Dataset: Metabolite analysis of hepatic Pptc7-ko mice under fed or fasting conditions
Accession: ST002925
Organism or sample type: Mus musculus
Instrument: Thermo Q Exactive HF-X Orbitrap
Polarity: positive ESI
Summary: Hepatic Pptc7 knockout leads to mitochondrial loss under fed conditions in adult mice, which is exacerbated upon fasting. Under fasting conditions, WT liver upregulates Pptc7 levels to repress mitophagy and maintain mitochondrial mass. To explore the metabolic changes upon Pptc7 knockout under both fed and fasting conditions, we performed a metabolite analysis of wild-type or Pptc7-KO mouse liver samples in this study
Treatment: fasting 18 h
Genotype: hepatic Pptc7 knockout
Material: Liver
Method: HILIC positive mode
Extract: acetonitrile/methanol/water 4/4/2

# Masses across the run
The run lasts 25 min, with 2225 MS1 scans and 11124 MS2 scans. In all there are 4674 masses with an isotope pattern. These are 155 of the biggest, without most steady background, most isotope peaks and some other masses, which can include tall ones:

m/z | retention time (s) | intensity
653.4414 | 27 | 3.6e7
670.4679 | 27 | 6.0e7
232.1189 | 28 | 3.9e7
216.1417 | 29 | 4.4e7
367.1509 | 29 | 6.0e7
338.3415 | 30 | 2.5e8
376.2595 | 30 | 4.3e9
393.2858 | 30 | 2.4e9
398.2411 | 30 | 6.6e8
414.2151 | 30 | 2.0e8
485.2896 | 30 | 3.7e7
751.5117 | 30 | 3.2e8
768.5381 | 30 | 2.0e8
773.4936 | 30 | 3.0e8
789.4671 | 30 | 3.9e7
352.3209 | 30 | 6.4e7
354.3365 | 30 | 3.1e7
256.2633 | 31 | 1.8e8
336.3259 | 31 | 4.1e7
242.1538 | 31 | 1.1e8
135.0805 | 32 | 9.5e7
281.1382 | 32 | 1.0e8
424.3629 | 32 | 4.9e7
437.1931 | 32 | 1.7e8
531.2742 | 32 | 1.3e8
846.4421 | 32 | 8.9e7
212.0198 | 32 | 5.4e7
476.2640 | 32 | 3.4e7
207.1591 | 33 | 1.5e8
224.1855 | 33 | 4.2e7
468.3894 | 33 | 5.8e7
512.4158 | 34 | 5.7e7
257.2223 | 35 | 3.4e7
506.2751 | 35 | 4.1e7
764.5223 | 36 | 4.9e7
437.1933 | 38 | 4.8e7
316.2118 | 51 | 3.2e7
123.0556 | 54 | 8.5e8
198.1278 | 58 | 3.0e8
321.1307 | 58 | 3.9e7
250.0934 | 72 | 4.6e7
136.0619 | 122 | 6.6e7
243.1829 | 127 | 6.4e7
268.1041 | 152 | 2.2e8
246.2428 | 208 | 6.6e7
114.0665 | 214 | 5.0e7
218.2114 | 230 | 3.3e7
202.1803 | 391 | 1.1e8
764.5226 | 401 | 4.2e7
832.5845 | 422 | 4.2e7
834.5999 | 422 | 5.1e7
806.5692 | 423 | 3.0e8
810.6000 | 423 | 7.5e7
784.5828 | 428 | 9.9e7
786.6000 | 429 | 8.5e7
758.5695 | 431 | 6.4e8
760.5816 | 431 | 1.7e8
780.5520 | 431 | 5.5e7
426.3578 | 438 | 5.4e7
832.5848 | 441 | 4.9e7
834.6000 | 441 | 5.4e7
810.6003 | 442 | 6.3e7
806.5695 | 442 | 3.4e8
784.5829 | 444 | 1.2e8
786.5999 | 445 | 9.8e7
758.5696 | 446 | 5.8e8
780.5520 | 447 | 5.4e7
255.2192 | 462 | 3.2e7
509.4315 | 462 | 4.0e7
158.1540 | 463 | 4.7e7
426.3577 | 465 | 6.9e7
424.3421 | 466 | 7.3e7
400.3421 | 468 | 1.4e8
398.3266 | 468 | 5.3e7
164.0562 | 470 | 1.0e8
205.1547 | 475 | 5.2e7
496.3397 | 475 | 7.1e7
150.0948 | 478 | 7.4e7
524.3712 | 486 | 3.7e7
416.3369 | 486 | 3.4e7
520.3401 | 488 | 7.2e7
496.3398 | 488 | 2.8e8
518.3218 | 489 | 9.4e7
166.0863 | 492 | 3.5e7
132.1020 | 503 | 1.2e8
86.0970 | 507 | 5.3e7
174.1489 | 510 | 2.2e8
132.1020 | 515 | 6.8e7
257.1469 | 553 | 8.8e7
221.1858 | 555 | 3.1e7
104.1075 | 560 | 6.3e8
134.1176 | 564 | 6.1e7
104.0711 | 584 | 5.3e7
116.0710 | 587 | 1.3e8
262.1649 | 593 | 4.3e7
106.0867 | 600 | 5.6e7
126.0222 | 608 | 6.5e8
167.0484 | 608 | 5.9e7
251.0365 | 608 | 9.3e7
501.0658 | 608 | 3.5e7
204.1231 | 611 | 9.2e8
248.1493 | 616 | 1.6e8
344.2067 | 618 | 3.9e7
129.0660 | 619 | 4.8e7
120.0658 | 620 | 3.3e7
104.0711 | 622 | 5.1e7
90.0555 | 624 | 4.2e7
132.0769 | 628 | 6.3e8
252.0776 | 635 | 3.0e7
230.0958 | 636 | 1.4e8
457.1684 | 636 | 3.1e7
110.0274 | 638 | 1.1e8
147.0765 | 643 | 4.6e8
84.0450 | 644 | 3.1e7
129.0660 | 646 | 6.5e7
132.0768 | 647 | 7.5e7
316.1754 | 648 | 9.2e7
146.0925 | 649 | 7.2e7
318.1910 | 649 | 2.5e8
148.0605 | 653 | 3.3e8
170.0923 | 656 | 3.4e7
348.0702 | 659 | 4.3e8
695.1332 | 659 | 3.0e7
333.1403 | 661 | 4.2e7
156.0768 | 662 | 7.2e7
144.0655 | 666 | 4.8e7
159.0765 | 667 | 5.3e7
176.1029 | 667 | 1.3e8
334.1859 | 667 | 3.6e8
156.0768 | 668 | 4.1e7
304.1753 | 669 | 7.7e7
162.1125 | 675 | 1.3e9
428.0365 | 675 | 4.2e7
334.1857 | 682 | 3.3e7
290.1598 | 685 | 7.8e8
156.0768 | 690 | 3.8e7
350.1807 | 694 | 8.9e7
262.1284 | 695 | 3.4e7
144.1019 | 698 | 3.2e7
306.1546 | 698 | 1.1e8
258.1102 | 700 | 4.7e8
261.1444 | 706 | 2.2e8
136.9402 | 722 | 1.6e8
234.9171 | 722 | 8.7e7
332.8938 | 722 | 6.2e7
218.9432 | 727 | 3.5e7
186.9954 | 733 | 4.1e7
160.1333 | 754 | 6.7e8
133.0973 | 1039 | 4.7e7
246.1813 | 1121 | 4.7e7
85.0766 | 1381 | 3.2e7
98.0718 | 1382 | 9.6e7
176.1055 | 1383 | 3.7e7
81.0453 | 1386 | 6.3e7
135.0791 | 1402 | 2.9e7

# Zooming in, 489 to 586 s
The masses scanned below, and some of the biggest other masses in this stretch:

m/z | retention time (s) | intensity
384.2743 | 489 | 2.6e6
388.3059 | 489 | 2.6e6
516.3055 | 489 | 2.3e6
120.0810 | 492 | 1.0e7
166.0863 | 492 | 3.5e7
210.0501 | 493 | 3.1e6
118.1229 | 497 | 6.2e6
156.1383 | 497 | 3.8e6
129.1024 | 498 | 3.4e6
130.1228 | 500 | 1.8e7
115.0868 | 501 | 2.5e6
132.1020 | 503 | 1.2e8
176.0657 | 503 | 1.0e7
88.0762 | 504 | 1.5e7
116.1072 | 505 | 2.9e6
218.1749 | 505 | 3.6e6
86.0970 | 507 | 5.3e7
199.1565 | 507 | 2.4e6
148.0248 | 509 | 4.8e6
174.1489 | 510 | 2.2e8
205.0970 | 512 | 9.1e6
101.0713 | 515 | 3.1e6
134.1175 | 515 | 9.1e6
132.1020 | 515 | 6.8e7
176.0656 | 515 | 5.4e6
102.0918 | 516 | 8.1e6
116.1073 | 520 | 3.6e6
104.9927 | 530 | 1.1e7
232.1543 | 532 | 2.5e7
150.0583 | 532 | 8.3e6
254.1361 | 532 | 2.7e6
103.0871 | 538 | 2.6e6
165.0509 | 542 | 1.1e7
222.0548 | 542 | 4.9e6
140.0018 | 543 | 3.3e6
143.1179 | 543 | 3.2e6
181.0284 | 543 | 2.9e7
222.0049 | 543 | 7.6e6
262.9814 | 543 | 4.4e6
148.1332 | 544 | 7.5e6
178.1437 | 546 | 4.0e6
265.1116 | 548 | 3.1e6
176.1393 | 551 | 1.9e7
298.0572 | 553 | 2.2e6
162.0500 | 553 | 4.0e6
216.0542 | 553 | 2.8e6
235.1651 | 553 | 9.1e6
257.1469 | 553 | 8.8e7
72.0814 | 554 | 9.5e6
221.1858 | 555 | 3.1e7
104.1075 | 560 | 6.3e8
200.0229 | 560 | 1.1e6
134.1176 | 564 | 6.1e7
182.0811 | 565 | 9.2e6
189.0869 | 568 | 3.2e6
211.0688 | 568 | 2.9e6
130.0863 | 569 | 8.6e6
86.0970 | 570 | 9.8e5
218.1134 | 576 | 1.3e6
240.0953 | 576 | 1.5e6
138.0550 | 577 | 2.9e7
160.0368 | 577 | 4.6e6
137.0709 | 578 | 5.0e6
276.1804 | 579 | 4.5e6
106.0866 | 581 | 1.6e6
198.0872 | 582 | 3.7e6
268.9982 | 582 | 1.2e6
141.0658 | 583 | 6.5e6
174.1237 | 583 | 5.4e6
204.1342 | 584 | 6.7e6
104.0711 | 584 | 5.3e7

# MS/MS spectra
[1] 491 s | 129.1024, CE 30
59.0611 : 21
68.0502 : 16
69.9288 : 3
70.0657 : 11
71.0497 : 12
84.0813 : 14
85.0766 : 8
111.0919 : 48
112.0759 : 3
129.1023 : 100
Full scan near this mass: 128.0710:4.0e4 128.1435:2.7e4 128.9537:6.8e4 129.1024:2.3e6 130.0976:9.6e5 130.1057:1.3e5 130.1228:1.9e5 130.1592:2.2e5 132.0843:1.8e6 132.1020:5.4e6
Likely formula C6H12N2O ([M+H]+, ion C6H13N2O+).
Peak assignments:
- 59.0611 C2H7N2+ (C4H6O lost)
- 68.0502 C4H6N+ (C2H7NO lost)
- 70.0657 C4H8N+ (C2H5NO lost)
- 71.0497 C4H7O+ (C2H6N2 lost)
- 84.0813 C5H10N+ (CH3NO lost)
- 85.0766 C4H9N2+ (C2H4O lost)
- 111.0919 C6H11N2+ (H2O lost)
- 112.0759 C6H10NO+ (NH3 lost)
- 129.1023 C6H13N2O+ (precursor)

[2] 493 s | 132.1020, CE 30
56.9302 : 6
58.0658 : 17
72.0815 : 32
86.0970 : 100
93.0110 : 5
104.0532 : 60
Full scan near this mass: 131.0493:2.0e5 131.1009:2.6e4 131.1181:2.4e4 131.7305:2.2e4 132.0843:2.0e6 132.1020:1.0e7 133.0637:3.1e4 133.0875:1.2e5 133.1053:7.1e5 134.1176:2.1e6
Composition C6H14NO2+; not identified further.
Structure candidates for C6H13NO2 [M+H]+, most likely first:
- 2-(propylamino)propanoic acid, CCCNC(C)C(=O)O 0.09
- Norleucine, CCCCC(N)C(=O)O 0.05
- N-Me-Nva-OH.HCl, CCCC(NC)C(=O)O 0.04
- something else 0.82
Peak assignments:
- 58.0658 C3H8N+ (C3H6O2 lost)
- 72.0815 C4H10N+ (C2H4O2 lost)
- 86.0970 C5H12N+ (CH2O2 lost)

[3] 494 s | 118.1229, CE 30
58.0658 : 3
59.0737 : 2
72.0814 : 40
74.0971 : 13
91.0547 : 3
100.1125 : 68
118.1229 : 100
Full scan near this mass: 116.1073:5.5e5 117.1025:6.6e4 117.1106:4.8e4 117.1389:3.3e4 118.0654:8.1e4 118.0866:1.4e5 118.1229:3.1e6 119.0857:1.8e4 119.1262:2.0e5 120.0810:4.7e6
N,N-Diethylethanolamine, CCN(CC)CCO or a close isomer (C6H15NO, [M+H]+).
Structure candidates for C6H15NO [M+H]+, most likely first:
- N,N-Diethylethanolamine, CCN(CC)CCO 0.48
- something else 0.52
Peak assignments:
- 58.0658 C3H8N+ (C3H8O lost)
- 72.0814 C4H10N+ (C2H6O lost)
- 74.0971 C4H12N+ (C2H4O lost)
- 100.1125 C6H14N+ (H2O lost)
- 118.1229 C6H16NO+ (precursor)

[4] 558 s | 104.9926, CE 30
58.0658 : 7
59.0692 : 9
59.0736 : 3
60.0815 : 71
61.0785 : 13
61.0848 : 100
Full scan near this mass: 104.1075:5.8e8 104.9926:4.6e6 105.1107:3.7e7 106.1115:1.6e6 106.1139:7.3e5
Unassigned. The spectrum may be mixed.

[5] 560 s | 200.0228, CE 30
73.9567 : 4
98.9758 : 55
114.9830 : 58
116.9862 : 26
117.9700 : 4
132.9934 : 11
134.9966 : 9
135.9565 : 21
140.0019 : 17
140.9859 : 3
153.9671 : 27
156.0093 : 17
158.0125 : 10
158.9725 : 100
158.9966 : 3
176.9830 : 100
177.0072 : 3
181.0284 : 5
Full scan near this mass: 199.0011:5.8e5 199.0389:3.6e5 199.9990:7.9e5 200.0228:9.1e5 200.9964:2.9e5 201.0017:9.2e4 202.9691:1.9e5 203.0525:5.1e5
Likely inorganic or metal-containing ion.

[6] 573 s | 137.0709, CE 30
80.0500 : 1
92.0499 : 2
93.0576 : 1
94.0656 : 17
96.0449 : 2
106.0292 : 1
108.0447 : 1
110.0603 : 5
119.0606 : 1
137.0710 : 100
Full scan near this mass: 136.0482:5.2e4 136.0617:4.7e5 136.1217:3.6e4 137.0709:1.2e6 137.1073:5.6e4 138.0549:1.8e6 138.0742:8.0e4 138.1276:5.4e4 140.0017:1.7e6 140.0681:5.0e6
1-Methylnicotinamide, C7H9N2O, [M]+, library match (level 2). SMILES C[n+]1cccc(C(=N)O)c1.
Peak assignments:
- 92.0499 C6H6N+ (CH3NO lost)
- 94.0656 C6H8N+ (HNCO lost)
- 96.0449 C5H6NO+ (C2H3N lost)
- 108.0447 C6H6NO+ (CH3N lost)
- 110.0603 C6H8NO+ (HCN lost)
- 137.0710 C7H9N2O+ (precursor)

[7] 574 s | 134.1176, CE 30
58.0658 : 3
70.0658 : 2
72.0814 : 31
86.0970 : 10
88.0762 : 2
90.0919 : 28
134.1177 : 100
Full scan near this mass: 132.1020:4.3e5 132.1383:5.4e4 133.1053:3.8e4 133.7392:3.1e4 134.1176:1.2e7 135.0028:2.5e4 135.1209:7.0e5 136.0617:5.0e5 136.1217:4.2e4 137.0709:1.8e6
Composition C6H16NO2+; not identified further.
Peak assignments:
- 58.0658 C3H8N+ (C3H8O2 lost)
- 70.0658 C4H8N+
- 72.0814 C4H10N+ (C2H6O2 lost)
- 86.0970 C5H12N+ (CH4O2 lost)
- 88.0762 C4H10NO+ (C2H6O lost)
- 90.0919 C4H12NO+ (C2H4O lost)
- 134.1177 C6H16NO2+ (precursor)

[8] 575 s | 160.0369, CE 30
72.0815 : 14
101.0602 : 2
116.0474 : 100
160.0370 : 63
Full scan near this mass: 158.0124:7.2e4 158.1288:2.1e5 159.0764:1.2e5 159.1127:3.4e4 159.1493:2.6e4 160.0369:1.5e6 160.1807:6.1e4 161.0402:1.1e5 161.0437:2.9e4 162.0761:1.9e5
Likely formula C7H7NO2 ([M+Na]+, ion C7H7NNaO2+).
Structure candidates for C7H7NO2 [M+Na]+, most likely first:
- 2-Pyridylacetic acid, O=C(O)Cc1ccccn1 0.14
- 6-methylpyridine-2-carboxylic acid, Cc1cccc(C(=O)O)n1 0.03
- something else 0.83
Peak assignments:
- 116.0474 C6H7NNa+ (CO2 lost)
- 160.0370 C7H7NNaO2+ (precursor)

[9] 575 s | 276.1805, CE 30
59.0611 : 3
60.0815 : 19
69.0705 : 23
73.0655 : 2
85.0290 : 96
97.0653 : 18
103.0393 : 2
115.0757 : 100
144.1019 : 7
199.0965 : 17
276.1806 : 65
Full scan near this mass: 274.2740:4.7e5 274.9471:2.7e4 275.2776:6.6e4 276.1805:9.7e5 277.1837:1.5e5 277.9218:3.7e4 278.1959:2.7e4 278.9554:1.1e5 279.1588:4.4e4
Level 3: CAR 6:0;O | C13H25NO5 | [M+H]+.
Peak assignments:
- 60.0815 C3H10N+
- 69.0705 C5H9+
- 85.0290 C4H5O2+
- 97.0653 C6H9O+
- 115.0757 C6H11O2+
- 144.1019 C7H14NO2+
- 199.0965 C10H15O4+
- 276.1806 C13H26NO5+ (precursor)

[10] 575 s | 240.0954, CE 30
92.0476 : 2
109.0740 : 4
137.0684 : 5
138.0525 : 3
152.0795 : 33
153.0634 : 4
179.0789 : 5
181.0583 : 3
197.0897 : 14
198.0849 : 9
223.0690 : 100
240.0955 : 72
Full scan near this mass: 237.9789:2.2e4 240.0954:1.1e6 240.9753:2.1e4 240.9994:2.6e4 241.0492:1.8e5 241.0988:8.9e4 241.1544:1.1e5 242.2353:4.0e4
Acetylcitrulline, CC(=O)NC(CCCNC(N)=O)C(=O)O; C8H15N3O4, [M+Na]+. No standard was run.
Structure candidates for C8H15N3O4 [M+Na]+, most likely first:
- Acetylcitrulline, CC(=O)NC(CCCNC(N)=O)C(=O)O 0.97
- something else 0.03
Peak assignments:
- 137.0684 C5H10N2NaO+
- 152.0795 C5H11N3NaO+ (C3H4O3 lost)
- 179.0789 C7H12N2NaO2+ (CH3NO2 lost)
- 197.0897 C7H14N2NaO3+ (HNCO lost)
- 198.0849 C6H13N3NaO3+ (C2H2O lost)
- 223.0690 C8H12N2NaO4+ (NH3 lost)
- 240.0955 C8H15N3NaO4+ (precursor)

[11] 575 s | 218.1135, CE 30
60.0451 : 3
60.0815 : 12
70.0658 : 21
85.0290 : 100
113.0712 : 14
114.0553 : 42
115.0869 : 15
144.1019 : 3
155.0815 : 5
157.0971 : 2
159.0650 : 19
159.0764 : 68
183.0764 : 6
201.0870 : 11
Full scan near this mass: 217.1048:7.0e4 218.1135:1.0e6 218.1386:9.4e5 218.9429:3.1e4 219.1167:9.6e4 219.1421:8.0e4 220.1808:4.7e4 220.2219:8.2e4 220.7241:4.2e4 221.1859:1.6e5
Elutes with scan 10, and together they fit one molecule, C8H15N3O4, as [M+Na]+ there and [M+H]+ here. Tentatively Acetylcitrulline, CC(=O)NC(CCCNC(N)=O)C(=O)O (C8H15N3O4, [M+H]+). Likely class: Carboxylic acids and derivatives.
Structure candidates for C8H15N3O4 [M+H]+, most likely first:
- Acetylcitrulline, CC(=O)NC(CCCNC(N)=O)C(=O)O 0.65
- something else 0.35
Peak assignments:
- 60.0815 C3H10N+
- 70.0658 C4H8N+
- 85.0290 C4H5O2+
- 113.0712 C5H9N2O+
- 114.0553 C5H8NO2+
- 115.0869 C5H11N2O+
- 155.0815 C7H11N2O2+ (CH5NO2 lost)
- 159.0650 C7H11O4+ (CH5N3 lost)
- 159.0764 C6H11N2O3+ (C2H5NO lost)
- 183.0764 C8H11N2O3+ (H2O + NH3 lost)
- 201.0870 C8H13N2O4+ (NH3 lost)

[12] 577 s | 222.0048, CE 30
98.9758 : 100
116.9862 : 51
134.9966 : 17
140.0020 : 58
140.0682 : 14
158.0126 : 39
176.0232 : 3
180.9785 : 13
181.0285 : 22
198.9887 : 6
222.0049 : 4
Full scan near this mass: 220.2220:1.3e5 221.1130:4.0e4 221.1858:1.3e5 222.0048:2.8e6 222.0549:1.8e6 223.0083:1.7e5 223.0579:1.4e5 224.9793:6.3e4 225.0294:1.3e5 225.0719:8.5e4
Probably not a sample metabolite as such: calcium adduct ion, CaC6H9NO4Na+.

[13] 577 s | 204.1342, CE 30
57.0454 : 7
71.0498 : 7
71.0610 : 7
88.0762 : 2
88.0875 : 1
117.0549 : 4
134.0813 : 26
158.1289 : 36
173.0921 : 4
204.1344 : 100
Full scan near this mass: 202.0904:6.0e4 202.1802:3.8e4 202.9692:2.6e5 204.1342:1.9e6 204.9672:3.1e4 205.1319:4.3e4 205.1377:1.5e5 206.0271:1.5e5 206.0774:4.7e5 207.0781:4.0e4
Likely formula C8H17N3O3 ([M+H]+, ion C8H18N3O3+).
Structure candidates for C8H17N3O3 [M+H]+, most likely first:
- CN=C(NC)NCCCC(O)C(=O)O (in silico) 0.22
- something else 0.78
Peak assignments:
- 57.0454 C2H5N2+
- 71.0498 C4H7O+
- 71.0610 C3H7N2+
- 88.0762 C4H10NO+
- 117.0549 C5H9O3+ (C3H9N3 lost)
- 134.0813 C5H12NO3+ (C3H6N2 lost)
- 158.1289 C7H16N3O+ (CH2O2 lost)
- 173.0921 C7H13N2O3+ (CH5N lost)
- 204.1344 C8H18N3O3+ (precursor)

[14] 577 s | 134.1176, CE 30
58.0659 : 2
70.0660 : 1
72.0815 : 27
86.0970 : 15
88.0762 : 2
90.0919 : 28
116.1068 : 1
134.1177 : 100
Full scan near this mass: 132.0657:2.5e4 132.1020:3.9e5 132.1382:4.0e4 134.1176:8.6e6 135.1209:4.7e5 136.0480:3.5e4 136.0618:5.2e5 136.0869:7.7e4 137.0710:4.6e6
Composition C6H16NO2+; not identified further.
Peak assignments:
- 58.0659 C3H8N+ (C3H8O2 lost)
- 72.0815 C4H10N+ (C2H6O2 lost)
- 86.0970 C5H12N+ (CH4O2 lost)
- 88.0762 C4H10NO+ (C2H6O lost)
- 90.0919 C4H12NO+ (C2H4O lost)
- 134.1177 C6H16NO2+ (precursor)

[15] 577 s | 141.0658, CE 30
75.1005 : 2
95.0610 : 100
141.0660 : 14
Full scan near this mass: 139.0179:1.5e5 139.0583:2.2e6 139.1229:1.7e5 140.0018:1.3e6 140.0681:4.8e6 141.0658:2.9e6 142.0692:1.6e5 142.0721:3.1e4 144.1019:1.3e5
Likely formula C6H8N2O2 ([M+H]+, ion C6H9N2O2+).
Structure candidates for C6H8N2O2 [M+H]+, most likely first:
- Methylimidazoleacetic acid, Cn1cnc(CC(=O)O)c1 0.11
- something else 0.89
Peak assignments:
- 95.0610 C5H7N2+ (CH2O2 lost)
- 141.0660 C6H9N2O2+ (precursor)

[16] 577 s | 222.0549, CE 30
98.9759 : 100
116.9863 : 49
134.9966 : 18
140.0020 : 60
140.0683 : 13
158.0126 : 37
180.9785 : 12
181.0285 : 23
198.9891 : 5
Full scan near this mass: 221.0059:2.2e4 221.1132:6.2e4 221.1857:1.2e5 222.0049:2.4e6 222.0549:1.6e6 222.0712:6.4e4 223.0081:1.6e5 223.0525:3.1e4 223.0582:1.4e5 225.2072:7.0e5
Probably not a sample metabolite as such: calcium adduct ion, CaC8H12N3O2+. The spectrum may be mixed.

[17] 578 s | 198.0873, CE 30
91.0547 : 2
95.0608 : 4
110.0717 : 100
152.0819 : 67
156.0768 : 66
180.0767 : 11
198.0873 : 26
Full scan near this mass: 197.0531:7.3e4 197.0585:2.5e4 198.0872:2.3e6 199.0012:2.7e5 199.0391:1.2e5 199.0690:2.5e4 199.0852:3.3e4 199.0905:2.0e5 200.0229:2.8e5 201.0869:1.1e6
C8H11N3O3, seen as [M+H]+. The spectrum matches N-Acetylhistidine, n1c[nH]c(CC(NC(C)=O)C(=O)O)c1 (MSI level 2). Regioisomers cannot be ruled out by MS2.
Peak assignments:
- 95.0608 C5H7N2+
- 110.0717 C5H8N3+ histidine immonium
- 152.0819 C7H10N3O+ (CH2O2 lost)
- 156.0768 C6H10N3O2+ (C2H2O lost)
- 180.0767 C8H10N3O2+ (H2O lost)
- 198.0873 C8H12N3O3+ (precursor)

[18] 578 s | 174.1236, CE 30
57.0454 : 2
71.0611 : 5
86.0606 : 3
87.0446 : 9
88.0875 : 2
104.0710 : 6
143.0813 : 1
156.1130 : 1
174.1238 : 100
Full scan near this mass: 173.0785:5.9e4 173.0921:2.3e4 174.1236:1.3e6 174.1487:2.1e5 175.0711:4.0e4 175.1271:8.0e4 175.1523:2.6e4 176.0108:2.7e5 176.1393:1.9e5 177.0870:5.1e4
Likely formula C7H15N3O2 ([M+H]+, ion C7H16N3O2+).
Structure candidates for C7H15N3O2 [M+H]+, most likely first:
- 4-[[amino(dimethylamino)methylidene]amino]butanoic acid, CN(C)C(N)=NCCCC(=O)O 0.14
- something else 0.86
Peak assignments:
- 57.0454 C2H5N2+
- 71.0611 C3H7N2+
- 86.0606 C4H8NO+ (C3H8N2O lost)
- 87.0446 C4H7O2+ (C3H9N3 lost)
- 88.0875 C3H10N3+ (C4H6O2 lost)
- 104.0710 C4H10NO2+ (C3H6N2 lost)
- 143.0813 C6H11N2O2+ (CH5N lost)
- 156.1130 C7H14N3O+ (H2O lost)
- 174.1238 C7H16N3O2+ (precursor)

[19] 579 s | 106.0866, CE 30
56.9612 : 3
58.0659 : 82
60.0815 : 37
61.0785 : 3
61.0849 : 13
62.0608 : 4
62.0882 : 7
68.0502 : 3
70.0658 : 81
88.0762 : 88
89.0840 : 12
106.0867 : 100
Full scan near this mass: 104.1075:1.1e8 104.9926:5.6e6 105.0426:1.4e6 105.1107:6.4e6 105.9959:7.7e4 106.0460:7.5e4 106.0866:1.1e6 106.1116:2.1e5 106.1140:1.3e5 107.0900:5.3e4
Likely formula C4H11NO2 ([M+H]+, ion C4H12NO2+).
Structure candidates for C4H11NO2 [M+H]+, most likely first:
- Diethanolamine, OCCNCCO 0.39
- something else 0.61
Peak assignments:
- 58.0659 C3H8N+ (CH4O2 lost)
- 60.0815 C3H10N+ (CH2O2 lost)
- 62.0608 C2H8NO+ (C2H4O lost)
- 70.0658 C4H8N+ (2 H2O lost)
- 88.0762 C4H10NO+ (H2O lost)
- 106.0867 C4H12NO2+ (precursor)

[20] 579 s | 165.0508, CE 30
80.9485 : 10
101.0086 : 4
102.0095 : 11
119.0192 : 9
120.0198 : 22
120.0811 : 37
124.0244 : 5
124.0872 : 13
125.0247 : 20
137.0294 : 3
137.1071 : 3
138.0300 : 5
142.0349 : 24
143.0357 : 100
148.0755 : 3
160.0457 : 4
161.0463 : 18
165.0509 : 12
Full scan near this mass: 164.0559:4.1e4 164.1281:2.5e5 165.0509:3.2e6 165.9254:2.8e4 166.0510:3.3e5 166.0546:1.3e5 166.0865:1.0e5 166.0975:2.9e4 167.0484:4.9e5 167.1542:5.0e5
Probably not a sample metabolite as such: magnesium adduct ion, MgC6H9N2O2+. A better scan would help confirm this.

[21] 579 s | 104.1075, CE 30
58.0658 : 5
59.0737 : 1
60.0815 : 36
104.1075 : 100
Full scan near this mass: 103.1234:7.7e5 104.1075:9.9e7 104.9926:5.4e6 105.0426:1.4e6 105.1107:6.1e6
Choline, C[N+](C)(C)CCO; C5H14NO, [M]+. No standard was run. Likely class: Organonitrogen compounds.
Structure candidates for C5H14NO [M]+, most likely first:
- Choline, C[N+](C)(C)CCO 0.93
- something else 0.07
Peak assignments:
- 58.0658 C3H8N+ dimethyliminium
- 60.0815 C3H10N+ protonated trimethylamine
- 104.1075 C5H14NO+ (precursor)

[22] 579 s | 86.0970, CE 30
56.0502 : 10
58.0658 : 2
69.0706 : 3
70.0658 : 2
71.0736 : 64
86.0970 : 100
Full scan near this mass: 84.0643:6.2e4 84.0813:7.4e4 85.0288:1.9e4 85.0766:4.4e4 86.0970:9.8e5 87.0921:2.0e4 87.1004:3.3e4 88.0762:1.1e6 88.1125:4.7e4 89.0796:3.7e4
Best ion formula, uncertain: C5H12N+.
Structure candidates, most likely first:
- n,n,n-trimethylethenaminium, C=C[N+](C)(C)C as [M]+ 0.17
- diethyl(methanidylidene)azanium, [CH-]=[N+](CC)CC as [M+H]+ 0.07
- N-ethenyl-N-methylethanamine, C=CN(C)CC as [M+H]+ 0.03
- something else 0.73
Peak assignments:
- 56.0502 C3H6N+ (C2H6 lost)
- 69.0706 C5H9+ (NH3 lost)
- 86.0970 C5H12N+ (precursor)

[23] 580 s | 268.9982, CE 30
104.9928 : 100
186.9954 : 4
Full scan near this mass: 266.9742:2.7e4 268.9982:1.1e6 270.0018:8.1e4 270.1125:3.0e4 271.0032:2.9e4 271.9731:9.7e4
Probably not a sample metabolite as such: salt cluster ion, C6H9O6Na4+. A better scan would help confirm this.

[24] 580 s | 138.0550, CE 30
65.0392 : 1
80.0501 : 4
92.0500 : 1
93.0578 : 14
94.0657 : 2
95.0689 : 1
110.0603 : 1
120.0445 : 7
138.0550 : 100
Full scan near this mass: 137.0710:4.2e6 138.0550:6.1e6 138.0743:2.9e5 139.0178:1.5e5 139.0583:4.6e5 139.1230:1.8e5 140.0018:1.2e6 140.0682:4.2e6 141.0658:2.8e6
Elutes with scan 8, and the two masses fit one molecule, C7H7NO2, as [M+Na]+ there and [M+H]+ here. 3-Pyridylacetic acid, C7H7NO2, [M+H]+, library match (level 2). SMILES O=C(O)Cc1cccnc1.
Peak assignments:
- 92.0500 C6H6N+ (CH2O2 lost)
- 93.0578 C6H7N+•
- 94.0657 C6H8N+ (CO2 lost)
- 110.0603 C6H8NO+ (CO lost)
- 120.0445 C7H6NO+ (H2O lost)
- 138.0550 C7H8NO2+ (precursor)

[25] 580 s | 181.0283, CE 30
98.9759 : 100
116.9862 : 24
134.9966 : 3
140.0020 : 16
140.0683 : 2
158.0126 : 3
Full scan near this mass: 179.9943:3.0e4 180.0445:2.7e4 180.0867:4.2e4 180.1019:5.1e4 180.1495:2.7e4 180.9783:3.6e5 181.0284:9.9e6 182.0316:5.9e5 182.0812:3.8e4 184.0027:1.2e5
Probably not a sample metabolite as such: calcium adduct ion, CaC6H9N2O2+.

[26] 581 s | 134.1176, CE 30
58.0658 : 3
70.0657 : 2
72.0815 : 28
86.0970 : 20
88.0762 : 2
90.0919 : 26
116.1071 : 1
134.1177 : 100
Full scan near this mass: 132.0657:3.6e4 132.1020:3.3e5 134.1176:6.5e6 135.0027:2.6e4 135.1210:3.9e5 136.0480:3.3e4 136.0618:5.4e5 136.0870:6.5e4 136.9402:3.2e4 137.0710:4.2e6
Composition C6H16NO2+; not identified further. Likely class: Organonitrogen compounds.
Peak assignments:
- 58.0658 C3H8N+ (C3H8O2 lost)
- 70.0657 C4H8N+
- 72.0815 C4H10N+ (C2H6O2 lost)
- 86.0970 C5H12N+ (CH4O2 lost)
- 88.0762 C4H10NO+ (C2H6O lost)
- 90.0919 C4H12NO+ (C2H4O lost)
- 116.1071 C6H14NO+ (H2O lost)
- 134.1177 C6H16NO2+ (precursor)

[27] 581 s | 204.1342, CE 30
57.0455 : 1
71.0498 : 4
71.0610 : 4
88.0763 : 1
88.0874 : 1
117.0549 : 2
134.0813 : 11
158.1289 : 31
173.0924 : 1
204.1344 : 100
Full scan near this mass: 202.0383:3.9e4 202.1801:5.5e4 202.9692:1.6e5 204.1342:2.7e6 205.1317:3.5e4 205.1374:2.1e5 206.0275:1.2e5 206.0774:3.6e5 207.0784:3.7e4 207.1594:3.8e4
Likely formula C8H17N3O3 ([M+H]+, ion C8H18N3O3+).
Structure candidates for C8H17N3O3 [M+H]+, most likely first:
- CN=C(NC)NCCCC(O)C(=O)O (in silico) 0.22
- something else 0.78
Peak assignments:
- 71.0498 C4H7O+
- 71.0610 C3H7N2+
- 117.0549 C5H9O3+ (C3H9N3 lost)
- 134.0813 C5H12NO3+ (C3H6N2 lost)
- 158.1289 C7H16N3O+ (CH2O2 lost)
- 204.1344 C8H18N3O3+ (precursor)

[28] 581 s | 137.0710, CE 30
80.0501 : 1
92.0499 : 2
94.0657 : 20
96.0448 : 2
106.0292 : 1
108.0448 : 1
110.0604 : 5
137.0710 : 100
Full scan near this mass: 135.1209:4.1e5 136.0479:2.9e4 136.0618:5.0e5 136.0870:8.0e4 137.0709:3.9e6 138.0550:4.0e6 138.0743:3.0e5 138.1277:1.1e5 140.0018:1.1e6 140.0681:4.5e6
[M]+, C7H9N2O, C[n+]1cccc(C(=N)O)c1, 1-Methylnicotinamide [level 2].
Peak assignments:
- 92.0499 C6H6N+ (CH3NO lost)
- 94.0657 C6H8N+ (HNCO lost)
- 96.0448 C5H6NO+ (C2H3N lost)
- 108.0448 C6H6NO+ (CH3N lost)
- 110.0604 C6H8NO+ (HCN lost)
- 137.0710 C7H9N2O+ (precursor)

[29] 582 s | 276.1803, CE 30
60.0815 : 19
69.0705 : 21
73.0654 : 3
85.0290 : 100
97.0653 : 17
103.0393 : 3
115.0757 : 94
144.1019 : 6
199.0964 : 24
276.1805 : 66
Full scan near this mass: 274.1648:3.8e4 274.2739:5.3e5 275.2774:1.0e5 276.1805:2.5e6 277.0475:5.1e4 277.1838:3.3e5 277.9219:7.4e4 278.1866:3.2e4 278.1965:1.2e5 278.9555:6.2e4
[M+H]+ of CAR 6:0;O, C13H25NO5 (rule-based lipid annotation).
Peak assignments:
- 60.0815 C3H10N+
- 69.0705 C5H9+
- 85.0290 C4H5O2+
- 97.0653 C6H9O+
- 115.0757 C6H11O2+
- 144.1019 C7H14NO2+
- 199.0964 C10H15O4+
- 276.1805 C13H26NO5+ (precursor)

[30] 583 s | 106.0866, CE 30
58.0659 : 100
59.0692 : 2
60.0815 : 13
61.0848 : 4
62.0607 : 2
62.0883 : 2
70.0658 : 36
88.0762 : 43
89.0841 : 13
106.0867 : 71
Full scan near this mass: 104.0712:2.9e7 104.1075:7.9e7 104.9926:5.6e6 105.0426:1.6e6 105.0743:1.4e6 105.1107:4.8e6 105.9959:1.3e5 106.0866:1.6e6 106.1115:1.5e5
Likely formula C4H11NO2 ([M+H]+, ion C4H12NO2+).
Structure candidates for C4H11NO2 [M+H]+, most likely first:
- Diethanolamine, OCCNCCO 0.39
- something else 0.61
Peak assignments:
- 58.0659 C3H8N+ (CH4O2 lost)
- 60.0815 C3H10N+ (CH2O2 lost)
- 70.0658 C4H8N+ (2 H2O lost)
- 88.0762 C4H10NO+ (H2O lost)
- 106.0867 C4H12NO2+ (precursor)

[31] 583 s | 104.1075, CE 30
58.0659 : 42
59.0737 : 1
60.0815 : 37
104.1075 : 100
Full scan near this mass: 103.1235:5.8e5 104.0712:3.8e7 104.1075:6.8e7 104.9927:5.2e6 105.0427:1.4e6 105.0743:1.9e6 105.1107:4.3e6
Choline, C[N+](C)(C)CCO; C5H14NO, [M]+. No standard was run.
Structure candidates for C5H14NO [M]+, most likely first:
- Choline, C[N+](C)(C)CCO 0.93
- something else 0.07
Peak assignments:
- 58.0659 C3H8N+ dimethyliminium
- 60.0815 C3H10N+ protonated trimethylamine
- 104.1075 C5H14NO+ (precursor)

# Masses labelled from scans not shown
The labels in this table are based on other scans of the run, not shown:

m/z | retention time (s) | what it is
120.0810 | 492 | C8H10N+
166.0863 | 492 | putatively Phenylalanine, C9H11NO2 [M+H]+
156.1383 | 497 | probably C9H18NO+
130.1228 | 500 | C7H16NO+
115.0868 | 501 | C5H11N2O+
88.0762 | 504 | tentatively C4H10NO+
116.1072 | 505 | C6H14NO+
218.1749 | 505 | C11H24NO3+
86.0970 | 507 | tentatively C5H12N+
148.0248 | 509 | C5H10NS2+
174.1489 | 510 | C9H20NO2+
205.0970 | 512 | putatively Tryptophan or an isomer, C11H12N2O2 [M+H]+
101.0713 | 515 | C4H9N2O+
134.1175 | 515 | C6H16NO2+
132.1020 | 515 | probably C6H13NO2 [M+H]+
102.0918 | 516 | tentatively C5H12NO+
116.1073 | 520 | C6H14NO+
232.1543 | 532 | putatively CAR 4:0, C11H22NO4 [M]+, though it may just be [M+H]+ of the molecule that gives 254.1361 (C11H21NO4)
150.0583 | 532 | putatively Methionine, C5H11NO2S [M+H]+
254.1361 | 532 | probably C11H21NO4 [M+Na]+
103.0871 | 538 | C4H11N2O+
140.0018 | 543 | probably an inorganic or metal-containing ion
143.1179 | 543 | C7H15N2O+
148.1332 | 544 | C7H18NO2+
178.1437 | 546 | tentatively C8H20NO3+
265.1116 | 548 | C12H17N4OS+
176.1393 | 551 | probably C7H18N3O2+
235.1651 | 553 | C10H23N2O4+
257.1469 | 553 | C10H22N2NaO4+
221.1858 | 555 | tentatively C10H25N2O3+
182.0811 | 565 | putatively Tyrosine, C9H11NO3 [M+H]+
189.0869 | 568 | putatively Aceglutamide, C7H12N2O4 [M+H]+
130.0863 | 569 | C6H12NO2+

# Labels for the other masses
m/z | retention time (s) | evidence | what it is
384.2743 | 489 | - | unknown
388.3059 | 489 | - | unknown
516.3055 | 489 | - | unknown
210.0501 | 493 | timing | probably [M+2Na-H]+ of the molecule that gives 166.0863 (putatively Phenylalanine)
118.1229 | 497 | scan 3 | N,N-Diethylethanolamine or an isomer, C6H15NO [M+H]+, usually a lab contaminant
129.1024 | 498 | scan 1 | probably C6H12N2O [M+H]+
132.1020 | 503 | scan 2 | C6H14NO2+
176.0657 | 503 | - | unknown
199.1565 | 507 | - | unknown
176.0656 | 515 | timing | probably [M+2Na-H]+ of the molecule that gives 132.1020 (C6H13NO2)
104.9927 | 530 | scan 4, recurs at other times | unknown (perhaps background, or a peak's tail)
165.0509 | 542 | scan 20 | probably a magnesium adduct ion
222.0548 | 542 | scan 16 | probably a calcium adduct ion
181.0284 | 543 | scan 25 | probably a calcium adduct ion
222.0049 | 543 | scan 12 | probably a calcium adduct ion
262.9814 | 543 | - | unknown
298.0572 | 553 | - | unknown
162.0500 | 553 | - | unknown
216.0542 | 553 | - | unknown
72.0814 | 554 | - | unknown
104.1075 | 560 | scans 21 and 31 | Choline, C5H14NO [M]+
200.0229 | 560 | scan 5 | probably an inorganic or metal-containing ion
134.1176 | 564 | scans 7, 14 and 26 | C6H16NO2+
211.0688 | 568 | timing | probably [M+Na]+ of the molecule that gives 189.0869 (putatively Aceglutamide)
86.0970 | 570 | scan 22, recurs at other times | tentatively C5H12N+ (perhaps background, or a peak's tail)
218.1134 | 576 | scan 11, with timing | probably [M+H]+ of the molecule that gives 240.0953 (Acetylcitrulline)
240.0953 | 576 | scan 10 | Acetylcitrulline, C8H15N3O4 [M+Na]+
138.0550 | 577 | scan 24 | putatively 3-Pyridylacetic acid, C7H7NO2 [M+H]+
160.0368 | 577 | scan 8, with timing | probably [M+Na]+ of the molecule that gives 138.0550 (putatively 3-Pyridylacetic acid)
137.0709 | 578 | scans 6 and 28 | putatively 1-Methylnicotinamide, C7H9N2O [M]+
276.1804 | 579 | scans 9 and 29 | CAR 6:0;O, C13H25NO5 [M+H]+
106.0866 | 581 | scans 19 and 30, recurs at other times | probably C4H11NO2 [M+H]+ (perhaps background, or a peak's tail)
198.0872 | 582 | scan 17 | putatively N-Acetylhistidine, C8H11N3O3 [M+H]+
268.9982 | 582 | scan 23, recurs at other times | probably a salt cluster ion (perhaps background, or a peak's tail)
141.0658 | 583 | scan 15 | probably C6H8N2O2 [M+H]+
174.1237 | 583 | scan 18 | probably C7H15N3O2 [M+H]+
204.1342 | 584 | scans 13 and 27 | probably C8H17N3O3 [M+H]+
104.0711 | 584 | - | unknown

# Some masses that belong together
- At 492 s, 2 masses probably come from one molecule, putatively Phenylalanine (C9H11NO2): 166.0863 [M+H]+ and 210.0501 [M+2Na-H]+.
- At 515 s, 2 masses probably come from one molecule, C6H13NO2: 132.1020 [M+H]+ and 176.0656 [M+2Na-H]+.
- At 568 s, 2 masses probably come from one molecule, putatively Aceglutamide (C7H12N2O4): 189.0869 [M+H]+ and 211.0688 [M+Na]+.
- At 576 s, 2 masses probably come from one molecule, Acetylcitrulline (C8H15N3O4): 240.0953 [M+Na]+ and 218.1134 [M+H]+.
- At 577 s, 2 masses probably come from one molecule, putatively 3-Pyridylacetic acid (C7H7NO2): 138.0550 [M+H]+ and 160.0368 [M+Na]+.